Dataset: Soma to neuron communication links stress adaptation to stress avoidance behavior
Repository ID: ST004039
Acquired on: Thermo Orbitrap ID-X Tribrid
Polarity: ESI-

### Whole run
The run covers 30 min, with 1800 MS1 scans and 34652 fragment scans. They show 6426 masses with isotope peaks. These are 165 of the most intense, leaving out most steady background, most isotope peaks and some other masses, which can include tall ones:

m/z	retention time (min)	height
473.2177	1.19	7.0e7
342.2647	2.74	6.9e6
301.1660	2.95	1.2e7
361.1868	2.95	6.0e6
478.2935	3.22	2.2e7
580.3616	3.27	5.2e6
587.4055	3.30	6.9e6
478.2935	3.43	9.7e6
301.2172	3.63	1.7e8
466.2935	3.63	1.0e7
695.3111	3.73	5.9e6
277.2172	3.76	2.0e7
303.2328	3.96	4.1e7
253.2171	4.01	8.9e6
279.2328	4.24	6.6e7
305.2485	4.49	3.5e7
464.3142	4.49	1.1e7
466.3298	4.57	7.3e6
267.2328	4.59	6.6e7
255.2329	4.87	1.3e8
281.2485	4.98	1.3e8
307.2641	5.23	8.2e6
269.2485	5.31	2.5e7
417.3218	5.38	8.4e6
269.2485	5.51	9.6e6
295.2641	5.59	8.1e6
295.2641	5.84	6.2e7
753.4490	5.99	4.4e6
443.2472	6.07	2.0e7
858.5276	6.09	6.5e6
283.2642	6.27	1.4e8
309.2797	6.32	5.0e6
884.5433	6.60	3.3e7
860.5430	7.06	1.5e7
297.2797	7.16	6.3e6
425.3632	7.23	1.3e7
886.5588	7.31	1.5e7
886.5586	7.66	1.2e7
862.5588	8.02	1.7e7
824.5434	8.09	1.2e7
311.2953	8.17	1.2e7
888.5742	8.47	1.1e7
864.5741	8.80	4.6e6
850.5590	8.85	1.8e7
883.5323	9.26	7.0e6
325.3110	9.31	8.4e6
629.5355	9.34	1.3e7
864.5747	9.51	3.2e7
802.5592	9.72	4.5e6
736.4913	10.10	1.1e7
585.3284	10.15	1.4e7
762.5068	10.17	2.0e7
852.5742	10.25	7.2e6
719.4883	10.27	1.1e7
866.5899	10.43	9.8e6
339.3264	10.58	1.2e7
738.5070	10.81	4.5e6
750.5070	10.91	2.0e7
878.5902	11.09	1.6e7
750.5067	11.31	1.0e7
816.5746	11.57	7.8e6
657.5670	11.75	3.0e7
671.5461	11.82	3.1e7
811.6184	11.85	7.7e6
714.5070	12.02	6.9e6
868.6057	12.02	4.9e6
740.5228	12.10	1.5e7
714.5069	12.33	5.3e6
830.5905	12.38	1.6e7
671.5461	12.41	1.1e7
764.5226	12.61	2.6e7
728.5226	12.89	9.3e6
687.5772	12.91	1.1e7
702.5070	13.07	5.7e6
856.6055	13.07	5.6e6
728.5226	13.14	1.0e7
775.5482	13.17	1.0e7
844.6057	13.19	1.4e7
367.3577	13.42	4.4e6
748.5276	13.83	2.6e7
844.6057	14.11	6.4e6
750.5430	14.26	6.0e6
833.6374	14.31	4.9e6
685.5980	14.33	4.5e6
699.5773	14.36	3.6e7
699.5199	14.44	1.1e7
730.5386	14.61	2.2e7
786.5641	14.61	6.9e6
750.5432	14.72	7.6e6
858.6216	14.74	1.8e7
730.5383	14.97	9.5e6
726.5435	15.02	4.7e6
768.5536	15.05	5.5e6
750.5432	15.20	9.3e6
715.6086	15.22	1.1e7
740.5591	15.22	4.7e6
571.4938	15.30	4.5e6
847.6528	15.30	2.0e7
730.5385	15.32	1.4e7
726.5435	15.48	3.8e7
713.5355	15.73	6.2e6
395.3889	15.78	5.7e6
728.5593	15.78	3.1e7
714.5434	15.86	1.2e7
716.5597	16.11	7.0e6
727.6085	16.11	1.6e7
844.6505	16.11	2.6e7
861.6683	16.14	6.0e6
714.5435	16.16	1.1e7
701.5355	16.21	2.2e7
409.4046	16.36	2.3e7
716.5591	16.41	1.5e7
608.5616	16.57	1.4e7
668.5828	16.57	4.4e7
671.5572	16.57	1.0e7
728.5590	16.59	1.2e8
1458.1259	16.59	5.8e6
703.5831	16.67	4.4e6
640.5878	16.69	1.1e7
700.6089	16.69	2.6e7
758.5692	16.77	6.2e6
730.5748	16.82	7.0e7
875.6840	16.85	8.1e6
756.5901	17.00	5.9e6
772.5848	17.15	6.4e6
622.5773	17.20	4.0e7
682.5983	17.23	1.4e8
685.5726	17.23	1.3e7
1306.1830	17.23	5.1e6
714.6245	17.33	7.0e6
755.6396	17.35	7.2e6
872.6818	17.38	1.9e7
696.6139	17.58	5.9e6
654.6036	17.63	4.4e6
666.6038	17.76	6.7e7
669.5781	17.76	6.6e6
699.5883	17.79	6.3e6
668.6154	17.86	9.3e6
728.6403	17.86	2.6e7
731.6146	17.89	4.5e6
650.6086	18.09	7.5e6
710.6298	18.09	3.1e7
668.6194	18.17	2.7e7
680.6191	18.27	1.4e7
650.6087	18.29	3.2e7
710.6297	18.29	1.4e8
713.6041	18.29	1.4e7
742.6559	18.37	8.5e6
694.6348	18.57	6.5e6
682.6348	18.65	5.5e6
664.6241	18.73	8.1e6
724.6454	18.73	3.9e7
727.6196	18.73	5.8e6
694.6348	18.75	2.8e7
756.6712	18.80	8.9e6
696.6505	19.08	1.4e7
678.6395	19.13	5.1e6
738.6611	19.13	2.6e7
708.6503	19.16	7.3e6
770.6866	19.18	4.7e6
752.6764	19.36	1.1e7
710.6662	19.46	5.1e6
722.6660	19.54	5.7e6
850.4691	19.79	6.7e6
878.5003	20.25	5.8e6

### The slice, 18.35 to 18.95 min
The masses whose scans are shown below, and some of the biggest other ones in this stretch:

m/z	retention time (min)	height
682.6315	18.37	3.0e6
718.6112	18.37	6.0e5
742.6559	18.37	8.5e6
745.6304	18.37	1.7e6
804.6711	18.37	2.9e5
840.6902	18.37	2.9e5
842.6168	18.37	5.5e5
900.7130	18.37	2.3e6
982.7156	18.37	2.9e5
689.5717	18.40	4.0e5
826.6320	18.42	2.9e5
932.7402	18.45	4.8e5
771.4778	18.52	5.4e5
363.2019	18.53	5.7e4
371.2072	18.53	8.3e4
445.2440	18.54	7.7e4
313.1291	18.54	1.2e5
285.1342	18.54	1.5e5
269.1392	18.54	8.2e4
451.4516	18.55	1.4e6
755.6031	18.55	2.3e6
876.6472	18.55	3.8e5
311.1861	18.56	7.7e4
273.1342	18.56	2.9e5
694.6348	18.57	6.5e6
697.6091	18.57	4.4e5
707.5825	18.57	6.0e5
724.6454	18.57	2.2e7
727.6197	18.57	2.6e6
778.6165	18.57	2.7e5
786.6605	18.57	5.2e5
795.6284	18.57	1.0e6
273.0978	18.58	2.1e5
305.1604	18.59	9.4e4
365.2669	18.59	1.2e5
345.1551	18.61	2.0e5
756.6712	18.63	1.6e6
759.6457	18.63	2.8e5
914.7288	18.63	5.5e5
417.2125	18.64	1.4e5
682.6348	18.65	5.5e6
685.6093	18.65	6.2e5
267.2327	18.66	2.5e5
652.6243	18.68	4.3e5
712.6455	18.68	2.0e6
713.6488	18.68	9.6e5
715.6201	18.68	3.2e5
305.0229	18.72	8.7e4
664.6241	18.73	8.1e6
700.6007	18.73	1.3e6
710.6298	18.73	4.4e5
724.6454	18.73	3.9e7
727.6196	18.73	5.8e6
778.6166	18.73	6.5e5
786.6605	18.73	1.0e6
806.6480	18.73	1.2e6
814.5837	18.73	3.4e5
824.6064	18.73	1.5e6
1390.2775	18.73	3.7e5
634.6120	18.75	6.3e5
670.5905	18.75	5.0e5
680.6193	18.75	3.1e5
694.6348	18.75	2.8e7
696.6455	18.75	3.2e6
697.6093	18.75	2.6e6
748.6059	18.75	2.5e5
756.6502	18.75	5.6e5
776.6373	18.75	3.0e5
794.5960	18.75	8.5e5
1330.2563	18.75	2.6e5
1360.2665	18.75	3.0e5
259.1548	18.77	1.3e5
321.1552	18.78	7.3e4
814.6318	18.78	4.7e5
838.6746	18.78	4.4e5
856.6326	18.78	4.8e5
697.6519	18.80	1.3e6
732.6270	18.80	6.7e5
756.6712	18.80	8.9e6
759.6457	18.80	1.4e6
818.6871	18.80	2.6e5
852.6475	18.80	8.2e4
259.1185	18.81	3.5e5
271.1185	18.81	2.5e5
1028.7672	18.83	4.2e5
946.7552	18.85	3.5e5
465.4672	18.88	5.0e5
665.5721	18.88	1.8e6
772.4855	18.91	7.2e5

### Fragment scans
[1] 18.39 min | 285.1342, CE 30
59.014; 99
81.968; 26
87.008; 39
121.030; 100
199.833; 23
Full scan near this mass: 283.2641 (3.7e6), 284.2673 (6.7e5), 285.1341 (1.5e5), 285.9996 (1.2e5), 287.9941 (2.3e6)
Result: Ion formula C14H21O6-; adduct and structure open.
Peak formulas, by exact mass: 59.014: C2H3O2- | 87.008: C3H3O3- | 121.030: C7H5O2-

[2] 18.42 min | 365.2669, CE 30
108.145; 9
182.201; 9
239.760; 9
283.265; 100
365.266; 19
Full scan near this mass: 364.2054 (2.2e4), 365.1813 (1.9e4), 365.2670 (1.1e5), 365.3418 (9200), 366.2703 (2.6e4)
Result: Ion formula probably C20H38NaO4-. Another ion of the same compound would help confirm this.
Peak formulas, by exact mass: 283.265: C18H35O2- | 365.266: precursor

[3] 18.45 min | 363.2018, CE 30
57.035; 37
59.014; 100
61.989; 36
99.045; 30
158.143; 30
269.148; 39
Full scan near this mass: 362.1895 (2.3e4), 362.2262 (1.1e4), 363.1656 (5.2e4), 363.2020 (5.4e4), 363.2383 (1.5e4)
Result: Ion formula probably C17H31O8-. A better scan would help confirm this. The spectrum may be mixed.
Peak formulas, by exact mass: 57.035: C3H5O- | 59.014: C2H3O2- | 99.045: C5H7O2-

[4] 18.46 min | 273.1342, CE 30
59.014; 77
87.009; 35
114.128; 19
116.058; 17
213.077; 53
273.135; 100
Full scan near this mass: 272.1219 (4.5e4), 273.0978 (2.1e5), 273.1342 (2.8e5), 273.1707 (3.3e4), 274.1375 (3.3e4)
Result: Ion formula probably C13H21O6-.
Peak formulas, by exact mass: 59.014: C2H3O2- | 87.009: C3H3O3- | 213.077: C10H13O5- | 273.135: precursor

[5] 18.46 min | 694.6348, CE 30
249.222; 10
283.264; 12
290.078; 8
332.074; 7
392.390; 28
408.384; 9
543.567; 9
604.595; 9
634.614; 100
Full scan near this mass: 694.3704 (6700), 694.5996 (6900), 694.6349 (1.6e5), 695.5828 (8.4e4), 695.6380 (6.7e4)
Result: Ion formula C43H84NO5-; adduct and structure open. Likely class: Sphingolipids.
Peak formulas, by exact mass: 249.222: C17H29O- | 283.264: C18H35O2- | 392.390: C26H50NO- | 408.384: C26H50NO2- | 634.614: C41H80NO3-

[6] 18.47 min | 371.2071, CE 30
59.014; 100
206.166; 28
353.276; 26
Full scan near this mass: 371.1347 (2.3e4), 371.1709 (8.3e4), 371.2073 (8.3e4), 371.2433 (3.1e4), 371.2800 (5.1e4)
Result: Ion formula probably C19H31O7-. The spectrum may be mixed.
Peak formulas, by exact mass: 59.014: C2H3O2-

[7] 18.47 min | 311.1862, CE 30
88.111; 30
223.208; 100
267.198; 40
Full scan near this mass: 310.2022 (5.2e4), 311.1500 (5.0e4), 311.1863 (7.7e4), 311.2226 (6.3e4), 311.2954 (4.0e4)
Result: Ion formula probably C17H27O5-. The spectrum may be mixed.

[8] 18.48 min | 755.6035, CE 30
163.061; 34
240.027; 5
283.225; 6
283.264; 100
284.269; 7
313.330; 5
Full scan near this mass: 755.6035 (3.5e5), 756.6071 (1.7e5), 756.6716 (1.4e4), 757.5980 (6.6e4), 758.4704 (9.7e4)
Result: Ion formula probably C44H83O9-. A better scan would help confirm this.
Peak formulas, by exact mass: 163.061: C6H11O5- | 283.264: C18H35O2-

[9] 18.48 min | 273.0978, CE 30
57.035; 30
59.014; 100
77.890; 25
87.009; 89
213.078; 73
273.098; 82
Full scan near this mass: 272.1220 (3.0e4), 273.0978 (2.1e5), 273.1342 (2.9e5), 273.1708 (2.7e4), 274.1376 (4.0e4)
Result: Ion formula C12H17O7-; adduct and structure open.
Peak formulas, by exact mass: 57.035: C3H5O- | 59.014: C2H3O2- | 87.009: C3H3O3- | 213.078: C10H13O5- | 273.098: precursor

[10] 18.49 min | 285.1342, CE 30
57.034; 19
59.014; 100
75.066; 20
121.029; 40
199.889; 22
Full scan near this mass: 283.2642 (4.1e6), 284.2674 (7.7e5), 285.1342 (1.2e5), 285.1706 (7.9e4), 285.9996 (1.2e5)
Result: Ion formula C14H21O6-; adduct and structure open.
Peak formulas, by exact mass: 57.034: C3H5O- | 59.014: C2H3O2- | 121.029: C7H5O2-

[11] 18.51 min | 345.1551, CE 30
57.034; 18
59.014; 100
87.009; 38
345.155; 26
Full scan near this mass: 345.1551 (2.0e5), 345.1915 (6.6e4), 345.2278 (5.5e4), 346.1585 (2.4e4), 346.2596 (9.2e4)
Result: Ion formula C16H25O8-; adduct and structure open.
Peak formulas, by exact mass: 57.034: C3H5O- | 59.014: C2H3O2- | 87.009: C3H3O3- | 345.155: precursor

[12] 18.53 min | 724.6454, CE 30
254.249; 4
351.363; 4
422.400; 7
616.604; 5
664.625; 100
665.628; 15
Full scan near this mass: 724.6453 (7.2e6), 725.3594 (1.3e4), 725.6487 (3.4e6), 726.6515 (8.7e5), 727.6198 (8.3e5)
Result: Ion formula C44H86NO6-; adduct and structure open.
Peak formulas, by exact mass: 254.249: C16H32NO- | 351.363: C24H47O- | 422.400: C27H52NO2- | 616.604: C41H78NO2- | 664.625: C42H82NO4-

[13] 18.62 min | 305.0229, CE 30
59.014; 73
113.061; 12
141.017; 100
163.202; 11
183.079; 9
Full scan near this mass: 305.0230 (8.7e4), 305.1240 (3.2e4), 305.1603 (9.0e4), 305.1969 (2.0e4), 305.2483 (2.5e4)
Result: Probably not a sample metabolite as such: salt cluster ion, C8H12O8Na3-. The spectrum may be mixed.

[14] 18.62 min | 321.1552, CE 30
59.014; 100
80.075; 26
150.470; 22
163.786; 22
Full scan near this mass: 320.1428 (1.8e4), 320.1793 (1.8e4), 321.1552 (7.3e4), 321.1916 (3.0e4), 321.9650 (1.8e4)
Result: Ion formula probably C14H25O8-. A better scan would help confirm this.
Peak formulas, by exact mass: 59.014: C2H3O2-

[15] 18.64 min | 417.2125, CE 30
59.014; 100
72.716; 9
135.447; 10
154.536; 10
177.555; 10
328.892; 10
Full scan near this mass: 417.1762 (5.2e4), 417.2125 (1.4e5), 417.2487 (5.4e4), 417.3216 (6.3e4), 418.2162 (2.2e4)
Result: Ion formula C20H33O9-; adduct and structure open. A better scan would help confirm this. The spectrum may be mixed.
Peak formulas, by exact mass: 59.014: C2H3O2-

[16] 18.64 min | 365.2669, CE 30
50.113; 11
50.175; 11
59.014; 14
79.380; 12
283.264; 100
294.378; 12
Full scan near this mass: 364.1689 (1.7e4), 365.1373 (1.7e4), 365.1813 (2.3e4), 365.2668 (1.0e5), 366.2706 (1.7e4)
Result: Ion formula probably C20H38NaO4-. Another ion of the same compound would help confirm this.
Peak formulas, by exact mass: 59.014: C2H3O2- | 283.264: C18H35O2-

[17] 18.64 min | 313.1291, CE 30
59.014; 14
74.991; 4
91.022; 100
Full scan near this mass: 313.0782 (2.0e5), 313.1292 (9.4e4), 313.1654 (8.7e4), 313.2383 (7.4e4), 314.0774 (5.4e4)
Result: Ion formula probably C15H21O7-. Another ion of the same compound would help confirm this. Some main peaks are unassigned, so the spectrum may be mixed. The spectrum may be mixed.

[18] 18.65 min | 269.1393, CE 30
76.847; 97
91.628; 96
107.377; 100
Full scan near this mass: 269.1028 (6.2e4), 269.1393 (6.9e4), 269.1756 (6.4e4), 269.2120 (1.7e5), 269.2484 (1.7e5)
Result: Ion formula probably C14H21O5-. A better scan would help confirm this. The spectrum may be mixed.

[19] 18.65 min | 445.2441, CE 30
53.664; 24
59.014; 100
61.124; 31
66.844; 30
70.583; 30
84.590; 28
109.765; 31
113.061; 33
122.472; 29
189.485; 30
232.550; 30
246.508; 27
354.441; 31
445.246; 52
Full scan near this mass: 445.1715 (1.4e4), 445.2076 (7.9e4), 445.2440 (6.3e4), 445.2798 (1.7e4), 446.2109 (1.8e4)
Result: Ion formula probably C22H37O9-. Some main peaks are unassigned, so the spectrum may be mixed. The spectrum may be mixed.

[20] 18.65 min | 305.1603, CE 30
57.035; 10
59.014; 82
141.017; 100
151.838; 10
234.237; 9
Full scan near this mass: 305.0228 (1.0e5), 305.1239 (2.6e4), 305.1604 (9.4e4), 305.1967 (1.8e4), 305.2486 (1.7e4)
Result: Ion formula probably C14H25O7-. A better scan would help confirm this. The spectrum may be mixed.

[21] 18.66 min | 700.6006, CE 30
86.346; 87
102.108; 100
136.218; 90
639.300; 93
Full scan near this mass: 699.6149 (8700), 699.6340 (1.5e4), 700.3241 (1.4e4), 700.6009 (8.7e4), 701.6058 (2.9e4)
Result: Ion formula C42H83ClNO4-; adduct and structure open. Another ion of the same compound would help confirm this. Some main peaks are unassigned, so the spectrum may be mixed.

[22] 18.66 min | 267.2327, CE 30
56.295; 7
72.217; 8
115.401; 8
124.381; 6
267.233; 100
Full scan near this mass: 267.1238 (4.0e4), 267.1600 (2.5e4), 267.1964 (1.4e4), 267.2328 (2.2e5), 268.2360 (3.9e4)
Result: Ion formula C17H31O2-; adduct and structure open. A better scan would help confirm this.

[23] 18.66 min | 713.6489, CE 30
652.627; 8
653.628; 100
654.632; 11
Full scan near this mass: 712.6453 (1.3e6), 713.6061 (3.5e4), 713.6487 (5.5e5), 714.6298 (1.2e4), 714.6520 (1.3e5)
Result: Ion formula C43H86NO6-; adduct and structure open. The selected precursor is its M+1 isotope peak.

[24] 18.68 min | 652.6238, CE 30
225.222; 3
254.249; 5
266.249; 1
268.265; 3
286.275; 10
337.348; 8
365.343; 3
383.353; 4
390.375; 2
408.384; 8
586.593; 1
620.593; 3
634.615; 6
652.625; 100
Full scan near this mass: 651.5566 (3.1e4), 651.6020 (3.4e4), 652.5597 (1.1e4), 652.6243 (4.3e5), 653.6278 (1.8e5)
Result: Ion formula C41H82NO4-; adduct and structure open. Likely class: Sphingolipids.
Peak formulas, by exact mass: 225.222: C15H29O- | 254.249: C16H32NO- | 266.249: C17H32NO- | 268.265: C17H34NO- | 286.275: C17H36NO2- | 337.348: C23H45O- | 365.343: C24H45O2- | 383.353: C24H47O3- | 408.384: C26H50NO2- | 586.593: C40H76NO- | 634.615: C41H80NO3- | 652.625: precursor

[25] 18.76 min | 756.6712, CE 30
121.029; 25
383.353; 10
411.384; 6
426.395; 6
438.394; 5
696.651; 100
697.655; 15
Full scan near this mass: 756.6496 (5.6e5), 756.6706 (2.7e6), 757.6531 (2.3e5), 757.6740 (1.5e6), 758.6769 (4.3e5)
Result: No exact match. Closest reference: Cer 42:0;O4 ([M+CH3COO]- 742.6566), shifted by +14.0157 (+CH2). Ion C45H90NO7-, neutral C43H87NO5. Reads as one more CH2 (methylated form or homolog). The scaffold is a hypothesis.
Peak formulas, by exact mass: 383.353: C24H47O3- | 426.395: C26H52NO3- | 438.394: C27H52NO3- | 696.651: C43H86NO5-

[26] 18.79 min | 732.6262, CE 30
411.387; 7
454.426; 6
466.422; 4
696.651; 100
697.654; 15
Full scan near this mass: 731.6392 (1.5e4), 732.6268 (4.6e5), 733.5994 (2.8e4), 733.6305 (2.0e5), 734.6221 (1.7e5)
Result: Appears at about the same time as scan 25, and together they fit one molecule, C43H87NO5, as [M+CH3COO]- there and [M+Cl]- here. So this ion is probably C43H87ClNO5-.
Peak formulas, by exact mass: 454.426: C28H56NO3- | 696.651: C43H86NO5-

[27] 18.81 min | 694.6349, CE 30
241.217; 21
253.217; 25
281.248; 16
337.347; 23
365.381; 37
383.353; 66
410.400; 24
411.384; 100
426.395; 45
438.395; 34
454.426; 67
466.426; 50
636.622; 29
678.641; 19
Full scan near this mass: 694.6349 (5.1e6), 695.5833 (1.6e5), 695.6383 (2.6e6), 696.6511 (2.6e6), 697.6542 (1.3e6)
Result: Ion formula C43H84NO5-; adduct and structure open.
Peak formulas, by exact mass: 241.217: C15H29O2- | 253.217: C16H29O2- | 281.248: C18H33O2- | 337.347: C23H45O- | 383.353: C24H47O3- | 410.400: C26H52NO2- | 411.384: C26H51O3- | 426.395: C26H52NO3- | 438.395: C27H52NO3- | 454.426: C28H56NO3- | 466.426: C29H56NO3-

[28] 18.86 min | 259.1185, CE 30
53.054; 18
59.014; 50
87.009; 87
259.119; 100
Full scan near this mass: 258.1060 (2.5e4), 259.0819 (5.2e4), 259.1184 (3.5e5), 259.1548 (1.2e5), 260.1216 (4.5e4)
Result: Ion formula C12H19O6-; adduct and structure open.
Ranked candidates for C12H20O6 [M-H]-: 8-[(2S,4S)-2,4-dihydroxy-3-oxooxolan-2-yl]octanoic acid, O=C(O)CCCCCCCC1(O)OCC(O)C1=O (13%) | none of these (87%)
Peak formulas, by exact mass: 59.014: C2H3O2- | 87.009: C3H3O3- | 259.119: precursor

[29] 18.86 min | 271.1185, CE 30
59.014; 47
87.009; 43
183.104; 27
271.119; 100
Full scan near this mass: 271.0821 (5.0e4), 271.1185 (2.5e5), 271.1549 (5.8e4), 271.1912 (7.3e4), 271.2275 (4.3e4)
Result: Ion formula C13H19O6-; adduct and structure open.
Peak formulas, by exact mass: 59.014: C2H3O2- | 87.009: C3H3O3- | 271.119: precursor

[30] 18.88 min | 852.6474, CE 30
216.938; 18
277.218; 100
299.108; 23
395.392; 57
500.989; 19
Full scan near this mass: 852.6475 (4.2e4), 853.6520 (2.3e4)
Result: Ion formula C49H91NO8P-; adduct and structure open. Likely class: Glycerophospholipids.
Peak formulas, by exact mass: 277.218: C18H29O2- | 299.108: C21H15O2-

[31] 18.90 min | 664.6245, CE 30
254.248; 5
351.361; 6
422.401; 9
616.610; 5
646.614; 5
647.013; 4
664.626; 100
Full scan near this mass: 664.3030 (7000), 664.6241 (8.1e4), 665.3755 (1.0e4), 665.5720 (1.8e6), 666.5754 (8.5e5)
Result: This mass peaks at the same time as that of scan 21, and together they fit one molecule, C42H83NO4, as [M+Cl]- there and [M-H]- here. Lipid Cer 42:1;O3 (C42H83NO4, [M-H]-); chains and positions are not fixed.
Peak formulas, by exact mass: 254.248: C16H32NO- | 422.401: C27H52NO2- | 646.614: C42H80NO3- | 664.626: precursor

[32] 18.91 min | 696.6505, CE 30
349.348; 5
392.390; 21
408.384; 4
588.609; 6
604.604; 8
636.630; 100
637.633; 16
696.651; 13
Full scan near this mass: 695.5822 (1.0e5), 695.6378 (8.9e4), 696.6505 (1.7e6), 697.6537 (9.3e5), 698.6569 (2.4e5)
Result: Ion formula C43H86NO5-; adduct and structure open. Likely class: Sphingolipids.
Peak formulas, by exact mass: 349.348: C24H45O- | 392.390: C26H50NO- | 408.384: C26H50NO2- | 588.609: C40H78NO- | 604.604: C40H78NO2- | 636.630: C41H82NO3- | 696.651: precursor

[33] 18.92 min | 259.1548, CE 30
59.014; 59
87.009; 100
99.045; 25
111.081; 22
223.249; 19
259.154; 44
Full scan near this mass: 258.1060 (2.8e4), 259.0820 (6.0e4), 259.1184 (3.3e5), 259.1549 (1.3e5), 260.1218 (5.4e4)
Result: Ion formula C13H23O5-; adduct and structure open.
Peak formulas, by exact mass: 59.014: C2H3O2- | 87.009: C3H3O3- | 99.045: C5H7O2- | 111.081: C7H11O- | 259.154: precursor

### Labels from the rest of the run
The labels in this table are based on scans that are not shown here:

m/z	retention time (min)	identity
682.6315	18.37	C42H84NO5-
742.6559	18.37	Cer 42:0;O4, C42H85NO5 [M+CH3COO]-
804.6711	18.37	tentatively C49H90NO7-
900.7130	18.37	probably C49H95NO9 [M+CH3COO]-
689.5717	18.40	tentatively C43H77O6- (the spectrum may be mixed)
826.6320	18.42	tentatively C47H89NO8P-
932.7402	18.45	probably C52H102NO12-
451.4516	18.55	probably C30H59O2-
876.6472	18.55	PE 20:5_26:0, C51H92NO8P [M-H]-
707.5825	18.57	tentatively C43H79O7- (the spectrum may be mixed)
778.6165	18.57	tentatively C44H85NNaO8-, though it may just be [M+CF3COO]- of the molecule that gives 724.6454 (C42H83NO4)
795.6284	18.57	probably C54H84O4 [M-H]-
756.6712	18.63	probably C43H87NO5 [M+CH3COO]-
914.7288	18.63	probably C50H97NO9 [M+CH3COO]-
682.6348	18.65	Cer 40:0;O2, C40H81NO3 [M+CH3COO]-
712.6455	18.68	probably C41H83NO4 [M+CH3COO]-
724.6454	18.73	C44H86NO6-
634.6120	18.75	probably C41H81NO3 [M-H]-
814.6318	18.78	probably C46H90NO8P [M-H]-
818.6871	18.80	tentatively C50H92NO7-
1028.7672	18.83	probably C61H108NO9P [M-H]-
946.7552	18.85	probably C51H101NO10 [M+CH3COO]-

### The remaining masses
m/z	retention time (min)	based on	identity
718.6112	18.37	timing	probably [M+Cl]- of the molecule that gives 742.6559 (Cer 42:0;O4)
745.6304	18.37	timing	probably [M+NO3]- of the molecule that gives 742.6559 (Cer 42:0;O4)
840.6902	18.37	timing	probably [M-H]- of the molecule that gives 900.7130 (C49H95NO9)
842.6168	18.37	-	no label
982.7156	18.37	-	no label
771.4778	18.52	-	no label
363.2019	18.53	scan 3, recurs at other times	tentatively C17H31O8- (the spectrum may be mixed) (perhaps background, or a peak's tail)
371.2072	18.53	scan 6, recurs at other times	tentatively C19H31O7- (the spectrum may be mixed) (perhaps background, or a peak's tail)
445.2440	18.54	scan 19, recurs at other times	tentatively C22H37O9- (the spectrum may be mixed) (perhaps background, or a peak's tail)
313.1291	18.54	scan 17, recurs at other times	tentatively C15H21O7- (the spectrum may be mixed) (perhaps background, or a peak's tail)
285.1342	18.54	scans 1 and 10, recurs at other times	C14H21O6- (perhaps background, or a peak's tail)
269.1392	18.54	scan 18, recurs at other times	tentatively C14H21O5- (the spectrum may be mixed) (perhaps background, or a peak's tail)
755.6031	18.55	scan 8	tentatively C44H83O9-
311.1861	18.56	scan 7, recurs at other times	tentatively C17H27O5- (the spectrum may be mixed) (perhaps background, or a peak's tail)
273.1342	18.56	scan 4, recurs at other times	tentatively C13H21O6- (perhaps background, or a peak's tail)
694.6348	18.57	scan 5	C43H84NO5-
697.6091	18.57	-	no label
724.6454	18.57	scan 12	C44H86NO6-, which with 727.6197 fits [M+CH3COO]- of C42H83NO4
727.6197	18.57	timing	probably [M+NO3]- of the molecule that gives 724.6454 (C42H83NO4)
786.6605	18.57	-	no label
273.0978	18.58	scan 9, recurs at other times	C12H17O7- (perhaps background, or a peak's tail)
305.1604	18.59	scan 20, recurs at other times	tentatively C14H25O7- (the spectrum may be mixed) (perhaps background, or a peak's tail)
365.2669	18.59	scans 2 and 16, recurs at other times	tentatively C20H38NaO4- (perhaps background, or a peak's tail)
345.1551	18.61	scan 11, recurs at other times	C16H25O8- (perhaps background, or a peak's tail)
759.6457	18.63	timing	probably [M+NO3]- of the molecule that gives 756.6712 (C43H87NO5)
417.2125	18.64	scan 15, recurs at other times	probably C20H33O9- (the spectrum may be mixed) (perhaps background, or a peak's tail)
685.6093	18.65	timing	probably [M+NO3]- of the molecule that gives 682.6348 (Cer 40:0;O2)
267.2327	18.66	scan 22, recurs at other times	probably C17H31O2- (perhaps background, or a peak's tail)
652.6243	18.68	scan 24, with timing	probably [M-H]- of the molecule that gives 712.6455 (C41H83NO4)
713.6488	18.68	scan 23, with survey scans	probably an isotope peak of 712.6455
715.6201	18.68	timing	probably [M+NO3]- of the molecule that gives 712.6455 (C41H83NO4)
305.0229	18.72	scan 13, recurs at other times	probably a salt cluster ion (perhaps background, or a peak's tail)
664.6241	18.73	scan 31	Cer 42:1;O3, C42H83NO4 [M-H]-
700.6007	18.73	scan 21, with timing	probably [M+Cl]- of the molecule that gives 664.6241 (Cer 42:1;O3)
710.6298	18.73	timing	probably [M+HCOO]- of the molecule that gives 664.6241 (Cer 42:1;O3)
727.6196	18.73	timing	probably [M+NO3]- of the molecule that gives 664.6241 (Cer 42:1;O3)
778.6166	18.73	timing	probably [M+CF3COO]- of the molecule that gives 664.6241 (Cer 42:1;O3)
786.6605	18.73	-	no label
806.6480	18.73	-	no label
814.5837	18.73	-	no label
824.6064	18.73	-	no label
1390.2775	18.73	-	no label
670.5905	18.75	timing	probably [M+Cl]- of the molecule that gives 634.6120 (C41H81NO3)
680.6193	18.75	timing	probably [M+HCOO]- of the molecule that gives 634.6120 (C41H81NO3)
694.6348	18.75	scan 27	C43H84NO5-
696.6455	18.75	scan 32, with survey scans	probably an isotope peak of 694.6348, and not the ion that its scan alone suggests
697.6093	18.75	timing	probably [M+NO3]- of the molecule that gives 634.6120 (C41H81NO3)
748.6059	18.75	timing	probably [M+CF3COO]- of the molecule that gives 634.6120 (C41H81NO3)
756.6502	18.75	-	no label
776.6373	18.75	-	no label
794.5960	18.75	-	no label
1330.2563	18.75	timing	probably [2M-H]- of the molecule that gives 664.6241 (Cer 42:1;O3)
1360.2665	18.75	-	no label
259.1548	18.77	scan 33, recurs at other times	C13H23O5- (perhaps background, or a peak's tail)
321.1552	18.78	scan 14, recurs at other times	tentatively C14H25O8- (perhaps background, or a peak's tail)
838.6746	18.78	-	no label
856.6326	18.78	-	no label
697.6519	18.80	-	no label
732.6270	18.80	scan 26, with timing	probably [M+Cl]- of the molecule that gives 756.6712 (C43H87NO5)
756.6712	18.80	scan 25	probably C43H87NO5 [M+CH3COO]-
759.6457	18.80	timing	probably [M+NO3]- of the molecule that gives 756.6712 (C43H87NO5)
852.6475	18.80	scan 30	C49H91NO8P-
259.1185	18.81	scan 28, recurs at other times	C12H19O6- (perhaps background, or a peak's tail)
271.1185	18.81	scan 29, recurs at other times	C13H19O6- (perhaps background, or a peak's tail)
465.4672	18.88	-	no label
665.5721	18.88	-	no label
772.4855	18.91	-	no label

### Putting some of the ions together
- At 18.37 min, 3 masses probably come from one molecule, Cer 42:0;O4 (C42H85NO5): 742.6559 [M+CH3COO]-, 718.6112 [M+Cl]- and 745.6304 [M+NO3]-.
- At 18.37 min, 2 masses probably come from one molecule, C49H95NO9: 900.7130 [M+CH3COO]- and 840.6902 [M-H]-.
- At 18.57 min, 2 masses probably come from one molecule, C42H83NO4: 724.6454 [M+CH3COO]- and 727.6197 [M+NO3]-.
- At 18.63 min, 2 masses probably come from one molecule, C43H87NO5: 756.6712 [M+CH3COO]- and 759.6457 [M+NO3]-.
- At 18.65 min, 2 masses probably come from one molecule, Cer 40:0;O2 (C40H81NO3): 682.6348 [M+CH3COO]- and 685.6093 [M+NO3]-.
- At 18.68 min, 3 masses probably come from one molecule, C41H83NO4: 712.6455 [M+CH3COO]-, 652.6243 [M-H]- and 715.6201 [M+NO3]-.
- At 18.73 min, 6 masses probably come from one molecule, Cer 42:1;O3 (C42H83NO4): 664.6241 [M-H]-, 710.6298 [M+HCOO]-, 700.6007 [M+Cl]-, 727.6196 [M+NO3]-, 778.6166 [M+CF3COO]- and 1330.2563 [2M-H]-.
- At 18.75 min, 5 masses probably come from one molecule, C41H81NO3: 634.6120 [M-H]-, 680.6193 [M+HCOO]-, 670.5905 [M+Cl]-, 697.6093 [M+NO3]- and 748.6059 [M+CF3COO]-.
- At 18.80 min, 3 masses probably come from one molecule, C43H87NO5: 756.6712 [M+CH3COO]-, 732.6270 [M+Cl]- and 759.6457 [M+NO3]-.